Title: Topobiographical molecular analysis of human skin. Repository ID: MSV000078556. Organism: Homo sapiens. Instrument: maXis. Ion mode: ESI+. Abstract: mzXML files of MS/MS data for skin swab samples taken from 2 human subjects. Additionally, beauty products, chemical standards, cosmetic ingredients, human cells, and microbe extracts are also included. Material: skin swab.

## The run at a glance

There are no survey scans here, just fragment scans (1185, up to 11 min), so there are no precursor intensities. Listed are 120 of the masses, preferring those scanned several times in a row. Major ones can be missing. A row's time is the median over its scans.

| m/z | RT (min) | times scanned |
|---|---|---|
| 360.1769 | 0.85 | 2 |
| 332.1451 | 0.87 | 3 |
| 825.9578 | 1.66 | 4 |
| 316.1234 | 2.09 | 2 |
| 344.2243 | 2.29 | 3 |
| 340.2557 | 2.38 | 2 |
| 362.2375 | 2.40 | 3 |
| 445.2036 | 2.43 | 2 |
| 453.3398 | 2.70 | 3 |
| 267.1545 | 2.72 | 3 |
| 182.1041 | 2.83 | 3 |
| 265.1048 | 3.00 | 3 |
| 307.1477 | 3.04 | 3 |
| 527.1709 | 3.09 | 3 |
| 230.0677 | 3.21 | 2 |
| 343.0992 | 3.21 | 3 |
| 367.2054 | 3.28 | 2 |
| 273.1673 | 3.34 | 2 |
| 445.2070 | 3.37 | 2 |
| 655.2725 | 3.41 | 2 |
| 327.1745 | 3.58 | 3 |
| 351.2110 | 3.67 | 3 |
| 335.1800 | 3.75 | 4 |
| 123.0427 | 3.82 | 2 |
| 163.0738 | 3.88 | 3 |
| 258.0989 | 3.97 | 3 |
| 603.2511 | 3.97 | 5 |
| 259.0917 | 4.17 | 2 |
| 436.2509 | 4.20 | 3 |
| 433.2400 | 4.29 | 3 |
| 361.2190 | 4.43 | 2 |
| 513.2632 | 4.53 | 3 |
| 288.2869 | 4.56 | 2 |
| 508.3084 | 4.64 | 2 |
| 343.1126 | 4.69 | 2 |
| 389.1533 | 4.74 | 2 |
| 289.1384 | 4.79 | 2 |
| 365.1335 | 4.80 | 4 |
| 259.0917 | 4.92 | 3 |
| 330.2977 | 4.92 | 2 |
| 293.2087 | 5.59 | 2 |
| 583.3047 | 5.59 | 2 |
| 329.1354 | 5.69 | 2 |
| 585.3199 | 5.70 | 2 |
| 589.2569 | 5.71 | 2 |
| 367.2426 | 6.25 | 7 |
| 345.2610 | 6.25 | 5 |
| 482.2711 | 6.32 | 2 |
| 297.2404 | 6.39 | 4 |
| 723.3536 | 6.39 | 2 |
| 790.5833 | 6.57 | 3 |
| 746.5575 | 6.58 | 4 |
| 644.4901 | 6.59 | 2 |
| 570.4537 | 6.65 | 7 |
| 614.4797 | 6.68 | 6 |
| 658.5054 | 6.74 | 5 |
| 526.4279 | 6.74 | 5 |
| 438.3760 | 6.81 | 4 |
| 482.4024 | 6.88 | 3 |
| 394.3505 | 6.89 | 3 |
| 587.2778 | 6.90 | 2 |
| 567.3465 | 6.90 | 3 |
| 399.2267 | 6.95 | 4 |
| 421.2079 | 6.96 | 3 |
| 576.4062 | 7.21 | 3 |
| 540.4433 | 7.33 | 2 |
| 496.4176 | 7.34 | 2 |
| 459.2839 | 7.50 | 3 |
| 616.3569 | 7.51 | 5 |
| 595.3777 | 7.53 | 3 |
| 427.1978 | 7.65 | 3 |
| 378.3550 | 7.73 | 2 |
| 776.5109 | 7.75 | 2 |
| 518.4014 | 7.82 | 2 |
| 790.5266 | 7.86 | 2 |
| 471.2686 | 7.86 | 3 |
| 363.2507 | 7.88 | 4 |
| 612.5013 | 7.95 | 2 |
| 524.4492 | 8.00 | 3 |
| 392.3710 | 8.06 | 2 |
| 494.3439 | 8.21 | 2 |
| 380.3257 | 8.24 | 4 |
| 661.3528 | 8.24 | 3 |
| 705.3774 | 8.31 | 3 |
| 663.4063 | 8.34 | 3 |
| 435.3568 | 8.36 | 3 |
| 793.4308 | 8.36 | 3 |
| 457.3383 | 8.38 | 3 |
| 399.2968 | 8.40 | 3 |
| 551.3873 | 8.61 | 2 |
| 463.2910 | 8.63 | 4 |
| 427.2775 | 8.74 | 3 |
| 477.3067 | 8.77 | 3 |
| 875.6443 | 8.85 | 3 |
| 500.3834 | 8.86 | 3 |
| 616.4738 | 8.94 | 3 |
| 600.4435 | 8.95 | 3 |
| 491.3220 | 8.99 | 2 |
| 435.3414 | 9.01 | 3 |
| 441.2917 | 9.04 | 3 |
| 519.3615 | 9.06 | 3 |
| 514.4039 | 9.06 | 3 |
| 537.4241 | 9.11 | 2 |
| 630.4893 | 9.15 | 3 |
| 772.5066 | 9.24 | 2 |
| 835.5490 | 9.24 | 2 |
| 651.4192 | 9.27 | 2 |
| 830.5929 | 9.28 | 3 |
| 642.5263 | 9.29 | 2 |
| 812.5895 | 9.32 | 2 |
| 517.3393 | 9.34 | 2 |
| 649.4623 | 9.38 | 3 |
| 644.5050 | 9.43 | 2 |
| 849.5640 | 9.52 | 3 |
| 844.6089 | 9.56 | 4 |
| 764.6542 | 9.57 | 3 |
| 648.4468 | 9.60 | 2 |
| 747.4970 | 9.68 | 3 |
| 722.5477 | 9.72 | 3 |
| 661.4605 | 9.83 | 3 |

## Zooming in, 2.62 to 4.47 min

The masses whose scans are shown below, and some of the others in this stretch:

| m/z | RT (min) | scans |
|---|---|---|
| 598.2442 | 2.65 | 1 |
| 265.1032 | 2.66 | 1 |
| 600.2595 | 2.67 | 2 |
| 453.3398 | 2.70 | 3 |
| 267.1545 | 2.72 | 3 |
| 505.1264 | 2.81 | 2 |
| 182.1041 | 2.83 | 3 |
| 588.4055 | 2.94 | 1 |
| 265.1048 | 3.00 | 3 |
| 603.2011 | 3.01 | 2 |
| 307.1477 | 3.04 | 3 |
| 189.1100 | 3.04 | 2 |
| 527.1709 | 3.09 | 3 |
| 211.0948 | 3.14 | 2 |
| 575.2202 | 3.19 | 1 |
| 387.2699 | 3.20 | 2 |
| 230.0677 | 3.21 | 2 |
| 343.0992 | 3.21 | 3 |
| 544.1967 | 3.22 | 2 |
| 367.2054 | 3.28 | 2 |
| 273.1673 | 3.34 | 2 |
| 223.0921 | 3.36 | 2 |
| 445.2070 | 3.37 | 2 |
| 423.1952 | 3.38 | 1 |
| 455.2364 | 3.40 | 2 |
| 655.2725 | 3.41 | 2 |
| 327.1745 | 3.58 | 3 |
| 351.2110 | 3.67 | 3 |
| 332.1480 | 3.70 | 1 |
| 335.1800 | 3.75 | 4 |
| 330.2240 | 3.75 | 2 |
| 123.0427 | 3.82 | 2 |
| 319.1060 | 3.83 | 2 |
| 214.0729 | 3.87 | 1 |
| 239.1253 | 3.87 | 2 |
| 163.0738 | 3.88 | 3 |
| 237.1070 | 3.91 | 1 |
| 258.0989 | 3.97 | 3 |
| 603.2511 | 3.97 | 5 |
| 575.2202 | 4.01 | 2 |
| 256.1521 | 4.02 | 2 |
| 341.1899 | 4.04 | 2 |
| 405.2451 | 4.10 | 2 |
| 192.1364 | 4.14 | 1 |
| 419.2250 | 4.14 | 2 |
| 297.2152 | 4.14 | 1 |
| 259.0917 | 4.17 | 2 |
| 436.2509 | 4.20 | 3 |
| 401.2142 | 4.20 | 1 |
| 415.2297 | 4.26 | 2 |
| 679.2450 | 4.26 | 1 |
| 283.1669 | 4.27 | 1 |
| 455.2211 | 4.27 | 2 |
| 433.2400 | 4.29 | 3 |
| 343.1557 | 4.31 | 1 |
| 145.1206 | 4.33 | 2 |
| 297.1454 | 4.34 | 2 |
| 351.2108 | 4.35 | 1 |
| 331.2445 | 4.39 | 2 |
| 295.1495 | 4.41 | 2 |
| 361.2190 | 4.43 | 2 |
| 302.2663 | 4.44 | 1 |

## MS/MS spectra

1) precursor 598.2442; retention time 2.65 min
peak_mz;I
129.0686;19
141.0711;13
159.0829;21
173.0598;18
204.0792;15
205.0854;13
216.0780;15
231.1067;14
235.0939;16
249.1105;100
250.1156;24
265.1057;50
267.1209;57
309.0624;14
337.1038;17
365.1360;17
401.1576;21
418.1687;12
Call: Ion formula probably C28H40NO13+. Estimated probability 0.58.
Peak formulas, by exact mass: 129.0686 C10H9+ | 173.0598 C11H9O2+ | 204.0792 C15H10N+ | 205.0854 C12H13O3+ | 216.0780 C16H10N+ | 235.0939 C13H15O4+ | 249.1105 C14H17O4+ | 265.1057 C14H17O5+ | 267.1209 C14H19O5+ | 401.1576 C22H25O7+ | 418.1687 C18H28NO10+

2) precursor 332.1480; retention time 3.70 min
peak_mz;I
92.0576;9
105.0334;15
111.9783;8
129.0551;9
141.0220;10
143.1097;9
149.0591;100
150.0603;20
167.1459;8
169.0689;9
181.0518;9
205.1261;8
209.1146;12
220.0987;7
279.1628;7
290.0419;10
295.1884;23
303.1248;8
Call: Ion formula probably C18H22NO5+. Another ion of the same compound would help confirm this. Estimated probability 0.61.
Peak formulas, by exact mass: 105.0334 C7H5O+ | 129.0551 C6H9O3+ | 149.0591 C9H9O2+ | 209.1146 C12H17O3+

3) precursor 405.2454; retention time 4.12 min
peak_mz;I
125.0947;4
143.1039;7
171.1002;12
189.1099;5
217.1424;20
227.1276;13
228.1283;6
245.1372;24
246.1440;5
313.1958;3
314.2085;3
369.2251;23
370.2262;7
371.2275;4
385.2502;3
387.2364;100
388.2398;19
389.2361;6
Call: Ion formula probably C20H37O8+.
Peak formulas, by exact mass: 125.0947 C8H13O+ | 171.1002 C9H15O3+ | 189.1099 C9H17O4+ | 217.1424 C11H21O4+ | 227.1276 C12H19O4+ | 245.1372 C12H21O5+ | 369.2251 C20H33O6+ loss of 2 H2O | 387.2364 C20H35O7+ loss of H2O

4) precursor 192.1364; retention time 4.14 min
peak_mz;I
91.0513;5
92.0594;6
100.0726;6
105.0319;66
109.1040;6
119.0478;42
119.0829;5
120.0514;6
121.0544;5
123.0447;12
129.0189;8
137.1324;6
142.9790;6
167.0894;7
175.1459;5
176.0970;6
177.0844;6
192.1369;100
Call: Composition C12H18NO+; not identified further. A better scan would help confirm this. Estimated probability 0.91.
Peak formulas, by exact mass: 105.0319 C7H5O+ loss of C5H13N | 119.0478 C8H7O+ loss of C4H11N | 137.1324 C10H17+ loss of C2HNO | 192.1369 precursor

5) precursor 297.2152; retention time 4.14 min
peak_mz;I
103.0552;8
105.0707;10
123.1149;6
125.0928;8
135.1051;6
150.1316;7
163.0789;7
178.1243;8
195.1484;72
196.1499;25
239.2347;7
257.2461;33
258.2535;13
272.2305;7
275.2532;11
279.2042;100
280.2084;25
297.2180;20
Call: Ion formula probably C16H29N2O3+. A better scan would help confirm this. Estimated probability 0.89.
Peak formulas, by exact mass: 103.0552 C8H7+ | 105.0707 C8H9+ | 123.1149 C9H15+ | 195.1484 C11H19N2O+ | 279.2042 C16H27N2O2+ loss of H2O | 297.2180 precursor

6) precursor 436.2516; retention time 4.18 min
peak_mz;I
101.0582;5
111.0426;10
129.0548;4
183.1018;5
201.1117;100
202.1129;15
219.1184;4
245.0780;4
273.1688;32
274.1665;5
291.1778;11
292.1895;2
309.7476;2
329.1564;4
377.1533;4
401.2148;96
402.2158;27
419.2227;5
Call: Tentatively (AA-BD)2 linear, O=C(O)CCCCC(=O)OCCCCOC(=O)CCCCC(=O)OCCCCO (C20H34O9, [M+NH4]+). Estimated probability 0.59.
Possible structures for C20H34O9 [M+NH4]+ (probability): (AA-BD)2 linear, O=C(O)CCCCC(=O)OCCCCOC(=O)CCCCC(=O)OCCCCO: 0.59 | not listed: 0.41
Peak formulas, by exact mass: 101.0582 C5H9O2+ | 111.0426 C6H7O2+ | 129.0548 C6H9O3+ | 183.1018 C10H15O3+ | 201.1117 C10H17O4+ | 273.1688 C14H25O5+ | 274.1665 C13H24NO5+ | 291.1778 C14H27O6+ | 401.2148 C20H33O8+ loss of H2O + NH3 | 419.2227 C20H35O9+ loss of NH3

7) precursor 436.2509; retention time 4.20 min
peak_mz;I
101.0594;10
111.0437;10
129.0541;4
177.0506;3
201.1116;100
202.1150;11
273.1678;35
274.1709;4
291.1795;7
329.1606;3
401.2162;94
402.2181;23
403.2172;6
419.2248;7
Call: Tentatively (AA-BD)2 linear, O=C(O)CCCCC(=O)OCCCCOC(=O)CCCCC(=O)OCCCCO (C20H34O9, [M+NH4]+). Estimated probability 0.60.
Possible structures for C20H34O9 [M+NH4]+ (probability): (AA-BD)2 linear, O=C(O)CCCCC(=O)OCCCCOC(=O)CCCCC(=O)OCCCCO: 0.60 | not listed: 0.40
Peak formulas, by exact mass: 101.0594 C5H9O2+ | 111.0437 C6H7O2+ | 201.1116 C10H17O4+ | 273.1678 C14H25O5+ | 291.1795 C14H27O6+ | 401.2162 C20H33O8+ loss of H2O + NH3 | 419.2248 C20H35O9+ loss of NH3

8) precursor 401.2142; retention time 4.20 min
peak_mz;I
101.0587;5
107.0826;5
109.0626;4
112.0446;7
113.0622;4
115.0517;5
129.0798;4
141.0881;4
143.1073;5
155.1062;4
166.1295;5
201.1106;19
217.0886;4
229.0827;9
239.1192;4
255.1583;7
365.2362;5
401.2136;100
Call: Ion formula probably C20H33O8+. A better scan would help confirm this.

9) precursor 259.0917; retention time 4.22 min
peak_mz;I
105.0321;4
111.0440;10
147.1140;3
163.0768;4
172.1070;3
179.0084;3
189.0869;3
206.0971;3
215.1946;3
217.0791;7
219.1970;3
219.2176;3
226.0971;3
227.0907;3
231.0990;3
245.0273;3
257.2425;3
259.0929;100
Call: Ion formula probably C13H16NaO4+. Another ion of the same compound would help confirm this.

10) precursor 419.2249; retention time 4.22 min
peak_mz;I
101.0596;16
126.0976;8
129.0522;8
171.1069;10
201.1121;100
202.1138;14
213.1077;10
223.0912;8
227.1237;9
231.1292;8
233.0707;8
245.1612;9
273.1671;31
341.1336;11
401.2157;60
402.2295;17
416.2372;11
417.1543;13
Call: Elutes with scan 6, and together they fit one molecule, C20H34O9, as [M+NH4]+ there and [M+H]+ here. Tentatively (AA-BD)2 linear, O=C(O)CCCCC(=O)OCCCCOC(=O)CCCCC(=O)OCCCCO (C20H34O9, [M+H]+). A better scan would help confirm this. Estimated probability 0.56.
Possible structures for C20H34O9 [M+H]+ (probability): (AA-BD)2 linear, O=C(O)CCCCC(=O)OCCCCOC(=O)CCCCC(=O)OCCCCO: 0.56 | not listed: 0.44
Peak formulas, by exact mass: 101.0596 C5H9O2+ | 129.0522 C6H9O3+ | 201.1121 C10H17O4+ | 273.1671 C14H25O5+ | 401.2157 C20H33O8+ loss of H2O

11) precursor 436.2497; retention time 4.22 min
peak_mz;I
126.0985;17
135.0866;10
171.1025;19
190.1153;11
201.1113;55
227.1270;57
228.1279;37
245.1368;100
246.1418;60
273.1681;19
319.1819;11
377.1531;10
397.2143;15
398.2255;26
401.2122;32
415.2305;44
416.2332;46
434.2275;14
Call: Tentatively (AA-BD)2 linear, O=C(O)CCCCC(=O)OCCCCOC(=O)CCCCC(=O)OCCCCO (C20H34O9, [M+NH4]+). A better scan would help confirm this. Estimated probability 0.55.
Possible structures for C20H34O9 [M+NH4]+ (probability): (AA-BD)2 linear, O=C(O)CCCCC(=O)OCCCCOC(=O)CCCCC(=O)OCCCCO: 0.55 | not listed: 0.45
Peak formulas, by exact mass: 201.1113 C10H17O4+ | 227.1270 C12H19O4+ | 245.1368 C12H21O5+ | 273.1681 C14H25O5+ | 401.2122 C20H33O8+ loss of H2O + NH3

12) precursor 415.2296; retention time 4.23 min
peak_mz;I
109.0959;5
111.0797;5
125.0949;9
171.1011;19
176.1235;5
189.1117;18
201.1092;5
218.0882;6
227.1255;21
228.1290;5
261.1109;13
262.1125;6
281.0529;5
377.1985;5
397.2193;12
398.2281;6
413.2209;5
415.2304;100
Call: Ion formula probably C21H35O8+. Another ion of the same compound would help confirm this. Estimated probability 0.65.
Peak formulas, by exact mass: 111.0797 C7H11O+ | 125.0949 C8H13O+ | 171.1011 C9H15O3+ | 189.1117 C9H17O4+ | 201.1092 C10H17O4+ | 227.1255 C12H19O4+ | 397.2193 C21H33O7+ loss of H2O | 415.2304 precursor

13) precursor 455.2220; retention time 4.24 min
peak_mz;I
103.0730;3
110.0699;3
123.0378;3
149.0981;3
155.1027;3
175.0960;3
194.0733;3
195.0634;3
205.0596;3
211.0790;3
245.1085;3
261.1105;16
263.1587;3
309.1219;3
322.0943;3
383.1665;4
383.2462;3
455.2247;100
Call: Ion formula probably C21H36NaO9+.
Peak formulas, by exact mass: 103.0730 C5H11O2+ | 155.1027 C7H16NaO2+ | 175.0960 C8H15O4+ | 211.0790 C7H15O7+ | 261.1105 C13H18NaO4+ | 263.1587 C14H24NaO3+ | 455.2247 precursor

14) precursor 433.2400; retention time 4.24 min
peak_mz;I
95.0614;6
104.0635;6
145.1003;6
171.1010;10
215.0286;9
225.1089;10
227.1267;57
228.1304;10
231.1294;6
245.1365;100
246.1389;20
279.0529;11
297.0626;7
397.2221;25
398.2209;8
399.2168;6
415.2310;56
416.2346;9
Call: Ion formula probably C21H37O9+.
Peak formulas, by exact mass: 145.1003 C11H13+ | 171.1010 C9H15O3+ | 225.1089 C12H17O4+ | 227.1267 C12H19O4+ | 245.1365 C12H21O5+ | 397.2221 C21H33O7+ loss of 2 H2O | 415.2310 C21H35O8+ loss of H2O

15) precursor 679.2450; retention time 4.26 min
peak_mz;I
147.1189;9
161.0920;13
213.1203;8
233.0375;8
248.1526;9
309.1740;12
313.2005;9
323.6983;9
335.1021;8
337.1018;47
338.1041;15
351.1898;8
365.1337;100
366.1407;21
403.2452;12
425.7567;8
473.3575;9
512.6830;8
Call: Ion formula probably C35H35N8O5S+. Estimated probability 0.58.
Possible structures for C35H34N8O5S [M+H]+ (probability): [C-]#[N+]C(=Cc1cc2c(s1)-c1ccc(N(C)CCOC(=O)NCc3ccc(COc4nc(N)nc5nc[nH]c45)cc3)cc1C2(C)C)C(=O)OC: 0.20 | COC(=O)C(C#N)=Cc1cc2c(s1)-c1ccc(N(C)CCOC(=O)NCc3ccc(COc4nc(N)nc5nc[nH]c45)cc3)cc1C2(C)C: 0.06 | not listed: 0.74
Peak formulas, by exact mass: 147.1189 C8H19S+ | 161.0920 C6H13N2O3+ | 248.1526 C9H22N5OS+

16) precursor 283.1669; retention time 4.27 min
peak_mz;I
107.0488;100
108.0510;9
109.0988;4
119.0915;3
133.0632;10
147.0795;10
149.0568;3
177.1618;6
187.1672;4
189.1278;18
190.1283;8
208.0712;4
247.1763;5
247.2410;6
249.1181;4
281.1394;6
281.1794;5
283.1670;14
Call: Ion formula probably C19H23O2+. A better scan would help confirm this. Estimated probability 0.79.
Peak formulas, by exact mass: 107.0488 C7H7O+ | 133.0632 C9H9O+ | 147.0795 C10H11O+ | 189.1278 C13H17O+ loss of C6H6O | 283.1670 precursor

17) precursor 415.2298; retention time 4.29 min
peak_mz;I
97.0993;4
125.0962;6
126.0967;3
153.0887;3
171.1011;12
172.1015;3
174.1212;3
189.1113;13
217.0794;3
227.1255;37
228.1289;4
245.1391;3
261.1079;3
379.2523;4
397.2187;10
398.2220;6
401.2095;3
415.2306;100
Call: Ion formula probably C21H35O8+. Another ion of the same compound would help confirm this. Estimated probability 0.53.
Peak formulas, by exact mass: 97.0993 C7H13+ | 125.0962 C8H13O+ | 153.0887 C9H13O2+ | 171.1011 C9H15O3+ | 189.1113 C9H17O4+ | 227.1255 C12H19O4+ | 245.1391 C12H21O5+ | 397.2187 C21H33O7+ loss of H2O | 415.2306 precursor

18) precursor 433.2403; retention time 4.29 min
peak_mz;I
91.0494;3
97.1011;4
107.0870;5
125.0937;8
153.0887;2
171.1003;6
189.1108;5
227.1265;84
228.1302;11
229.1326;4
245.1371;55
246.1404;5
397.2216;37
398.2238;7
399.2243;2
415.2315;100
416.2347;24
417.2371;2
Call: Ion formula probably C21H37O9+.
Peak formulas, by exact mass: 125.0937 C8H13O+ | 171.1003 C9H15O3+ | 189.1108 C9H17O4+ | 227.1265 C12H19O4+ | 245.1371 C12H21O5+ | 397.2216 C21H33O7+ loss of 2 H2O | 415.2315 C21H35O8+ loss of H2O

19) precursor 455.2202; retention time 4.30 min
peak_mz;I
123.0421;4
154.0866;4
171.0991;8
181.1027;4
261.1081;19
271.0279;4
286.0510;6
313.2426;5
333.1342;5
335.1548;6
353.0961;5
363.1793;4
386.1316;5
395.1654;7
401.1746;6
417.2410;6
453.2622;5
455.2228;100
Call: Ion formula probably C21H36NaO9+. Another ion of the same compound would help confirm this.

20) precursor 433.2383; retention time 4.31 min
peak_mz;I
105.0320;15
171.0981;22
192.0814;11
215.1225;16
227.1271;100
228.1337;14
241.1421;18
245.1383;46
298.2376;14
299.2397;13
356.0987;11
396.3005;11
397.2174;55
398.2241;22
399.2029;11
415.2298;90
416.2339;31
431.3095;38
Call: Ion formula probably C21H37O9+.
Peak formulas, by exact mass: 105.0320 C7H5O+ | 227.1271 C12H19O4+ | 241.1421 C13H21O4+ | 245.1383 C12H21O5+ | 397.2174 C21H33O7+ loss of 2 H2O | 399.2029 C20H31O8+ | 415.2298 C21H35O8+ loss of H2O

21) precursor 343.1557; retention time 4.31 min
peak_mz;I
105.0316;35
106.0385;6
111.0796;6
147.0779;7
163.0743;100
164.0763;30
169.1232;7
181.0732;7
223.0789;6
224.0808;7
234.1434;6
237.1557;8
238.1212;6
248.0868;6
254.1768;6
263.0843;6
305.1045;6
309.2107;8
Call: Tentatively Di(propylene glycol) dibenzoate, CC(COCC(C)OC(=O)c1ccccc1)OC(=O)c1ccccc1 (C20H22O5, [M+H]+). Estimated probability 0.52.
Possible structures for C20H22O5 [M+H]+ (probability): Di(propylene glycol) dibenzoate, CC(COCC(C)OC(=O)c1ccccc1)OC(=O)c1ccccc1: 0.52 | 2-(2-benzoyloxypropoxy)propyl benzoate, CC(COC(=O)c1ccccc1)OCC(C)OC(=O)c1ccccc1: 0.06 | 3-(3-benzoyloxypropoxy)propyl benzoate, O=C(OCCCOCCCOC(=O)c1ccccc1)c1ccccc1: 0.05 | not listed: 0.37
Peak formulas, by exact mass: 105.0316 C7H5O+ | 111.0796 C7H11O+ | 147.0779 C10H11O+ | 163.0743 C10H11O2+ | 169.1232 C10H17O2+

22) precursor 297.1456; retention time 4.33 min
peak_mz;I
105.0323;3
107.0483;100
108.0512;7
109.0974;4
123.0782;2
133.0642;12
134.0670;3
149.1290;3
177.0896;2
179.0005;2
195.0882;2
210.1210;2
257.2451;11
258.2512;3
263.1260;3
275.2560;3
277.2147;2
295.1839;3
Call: Ion formula probably C19H21O3+. A better scan would help confirm this. Estimated probability 0.82.
Possible structures for C19H20O3 [M+H]+ (probability): Platyphyllenone, O=C(C=CCCc1ccc(O)cc1)CCc1ccc(O)cc1: 0.11 | not listed: 0.89
Peak formulas, by exact mass: 107.0483 C7H7O+ | 133.0642 C9H9O+

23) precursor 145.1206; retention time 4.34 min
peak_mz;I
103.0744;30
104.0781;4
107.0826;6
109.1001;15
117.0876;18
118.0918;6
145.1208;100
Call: C8H17O2+; most likely C8H16O2 as [M+H]+. No structure assigned. A better scan would help confirm this. Estimated probability 0.91.
Possible structures for C8H16O2 [M+H]+ (probability): Valproic acid, CCCC(CCC)C(=O)O: 0.17 | octanoate, CCCCCCCC(=O)O: 0.09 | Methyl heptanoate, CCCCCCC(=O)OC: 0.06 | 2-Ethylhexanoic acid, CCCCC(CC)C(=O)O: 0.05 | 2-Methylheptanoic acid, CCCCCC(C)C(=O)O: 0.05 | not listed: 0.58
Peak formulas, by exact mass: 103.0744 C5H11O2+ loss of C3H6 | 109.1001 C8H13+ loss of 2 H2O | 145.1208 precursor

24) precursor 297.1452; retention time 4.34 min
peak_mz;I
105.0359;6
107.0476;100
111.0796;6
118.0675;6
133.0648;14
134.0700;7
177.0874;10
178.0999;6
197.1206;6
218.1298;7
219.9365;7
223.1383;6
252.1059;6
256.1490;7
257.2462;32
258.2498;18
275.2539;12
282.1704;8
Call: Ion formula probably C19H21O3+. A better scan would help confirm this. Estimated probability 0.90.
Possible structures for C19H20O3 [M+H]+ (probability): Platyphyllenone, O=C(C=CCCc1ccc(O)cc1)CCc1ccc(O)cc1: 0.12 | not listed: 0.88
Peak formulas, by exact mass: 107.0476 C7H7O+ | 111.0796 C7H11O+ | 133.0648 C9H9O+

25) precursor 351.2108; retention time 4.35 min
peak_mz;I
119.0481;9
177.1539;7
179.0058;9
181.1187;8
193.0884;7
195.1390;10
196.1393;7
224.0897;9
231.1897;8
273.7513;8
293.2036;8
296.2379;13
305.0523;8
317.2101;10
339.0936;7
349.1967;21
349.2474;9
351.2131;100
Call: Ion formula probably C18H32NaO5+. Another ion of the same compound would help confirm this.

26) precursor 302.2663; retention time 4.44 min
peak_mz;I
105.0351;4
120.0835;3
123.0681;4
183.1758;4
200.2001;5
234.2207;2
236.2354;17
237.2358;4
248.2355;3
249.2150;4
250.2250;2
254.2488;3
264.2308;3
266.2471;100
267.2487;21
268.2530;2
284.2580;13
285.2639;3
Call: Tentatively the lipid SPB 17:1;O3 (C17H35NO3, [M+H]+). Estimated probability 0.65.
Peak formulas, by exact mass: 200.2001 C12H26NO+ | 236.2354 C16H30N+ | 266.2471 C17H32NO+ loss of 2 H2O | 284.2580 C17H34NO2+ loss of H2O

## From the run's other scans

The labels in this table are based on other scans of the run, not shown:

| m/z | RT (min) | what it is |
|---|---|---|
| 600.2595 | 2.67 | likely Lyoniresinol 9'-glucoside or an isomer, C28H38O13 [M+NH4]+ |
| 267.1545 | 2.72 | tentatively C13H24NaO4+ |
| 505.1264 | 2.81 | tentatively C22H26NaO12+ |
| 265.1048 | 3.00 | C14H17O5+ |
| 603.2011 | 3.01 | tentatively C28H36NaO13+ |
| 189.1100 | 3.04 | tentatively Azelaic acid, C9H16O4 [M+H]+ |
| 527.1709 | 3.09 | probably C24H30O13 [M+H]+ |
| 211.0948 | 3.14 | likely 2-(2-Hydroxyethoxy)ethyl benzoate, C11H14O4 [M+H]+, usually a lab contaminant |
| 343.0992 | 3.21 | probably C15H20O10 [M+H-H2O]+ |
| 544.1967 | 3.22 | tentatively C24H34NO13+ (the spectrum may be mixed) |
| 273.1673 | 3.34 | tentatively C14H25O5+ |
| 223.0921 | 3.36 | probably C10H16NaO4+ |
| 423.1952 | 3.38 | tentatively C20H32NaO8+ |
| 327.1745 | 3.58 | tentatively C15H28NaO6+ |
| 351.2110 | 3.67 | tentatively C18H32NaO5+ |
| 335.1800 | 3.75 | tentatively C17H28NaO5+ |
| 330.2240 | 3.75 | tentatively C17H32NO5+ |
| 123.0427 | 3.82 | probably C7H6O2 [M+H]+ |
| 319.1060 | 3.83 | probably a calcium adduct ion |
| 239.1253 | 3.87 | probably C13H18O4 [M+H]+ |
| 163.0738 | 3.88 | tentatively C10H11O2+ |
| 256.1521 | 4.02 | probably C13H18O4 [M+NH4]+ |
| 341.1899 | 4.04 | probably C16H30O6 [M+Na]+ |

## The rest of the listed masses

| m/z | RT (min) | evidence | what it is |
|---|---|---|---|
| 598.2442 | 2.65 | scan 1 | tentatively C28H40NO13+ |
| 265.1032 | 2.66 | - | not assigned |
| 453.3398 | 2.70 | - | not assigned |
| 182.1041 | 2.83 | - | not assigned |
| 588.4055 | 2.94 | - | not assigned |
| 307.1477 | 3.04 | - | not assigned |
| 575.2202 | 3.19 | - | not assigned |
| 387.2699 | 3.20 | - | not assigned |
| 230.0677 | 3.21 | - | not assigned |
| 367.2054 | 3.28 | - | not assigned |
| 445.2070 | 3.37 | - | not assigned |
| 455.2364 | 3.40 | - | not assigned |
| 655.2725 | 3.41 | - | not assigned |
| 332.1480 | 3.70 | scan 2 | tentatively C18H22NO5+ |
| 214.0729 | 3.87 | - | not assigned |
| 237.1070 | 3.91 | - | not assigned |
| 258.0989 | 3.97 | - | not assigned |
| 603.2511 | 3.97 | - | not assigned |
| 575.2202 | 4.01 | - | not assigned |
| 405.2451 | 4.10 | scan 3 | tentatively C20H37O8+ |
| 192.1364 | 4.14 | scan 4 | probably C12H18NO+ |
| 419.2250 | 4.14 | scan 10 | tentatively (AA-BD)2 linear, C20H34O9 [M+H]+, usually a lab contaminant |
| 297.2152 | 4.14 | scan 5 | tentatively C16H29N2O3+ |
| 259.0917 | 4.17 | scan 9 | tentatively C13H16NaO4+ |
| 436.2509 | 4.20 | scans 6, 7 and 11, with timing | probably [M+NH4]+ of the molecule that gives 419.2250 (tentatively (AA-BD)2 linear), usually a lab contaminant |
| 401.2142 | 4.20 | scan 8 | tentatively C20H33O8+ |
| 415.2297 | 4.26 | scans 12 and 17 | tentatively C21H35O8+ |
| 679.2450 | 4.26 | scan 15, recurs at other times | tentatively C35H35N8O5S+ (perhaps background, or a peak's tail) |
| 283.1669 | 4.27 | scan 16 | tentatively C19H23O2+ |
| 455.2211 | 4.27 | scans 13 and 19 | tentatively C21H36NaO9+ |
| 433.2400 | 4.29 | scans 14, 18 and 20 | tentatively C21H37O9+ |
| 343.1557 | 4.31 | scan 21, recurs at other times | tentatively Di(propylene glycol) dibenzoate, C20H22O5 [M+H]+, usually a lab contaminant (perhaps background, or a peak's tail) |
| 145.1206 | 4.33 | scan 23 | probably C8H16O2 [M+H]+ |
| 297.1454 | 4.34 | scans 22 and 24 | tentatively C19H21O3+ |
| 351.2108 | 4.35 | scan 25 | tentatively C18H32NaO5+ |
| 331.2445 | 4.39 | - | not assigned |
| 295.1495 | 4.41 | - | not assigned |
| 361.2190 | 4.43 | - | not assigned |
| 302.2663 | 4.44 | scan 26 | tentatively SPB 17:1;O3, C17H35NO3 [M+H]+ |

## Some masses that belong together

- At 4.14 min, 2 masses probably come from one molecule, tentatively (AA-BD)2 linear (C20H34O9), usually a lab contaminant: 419.2250 [M+H]+ and 436.2509 [M+NH4]+.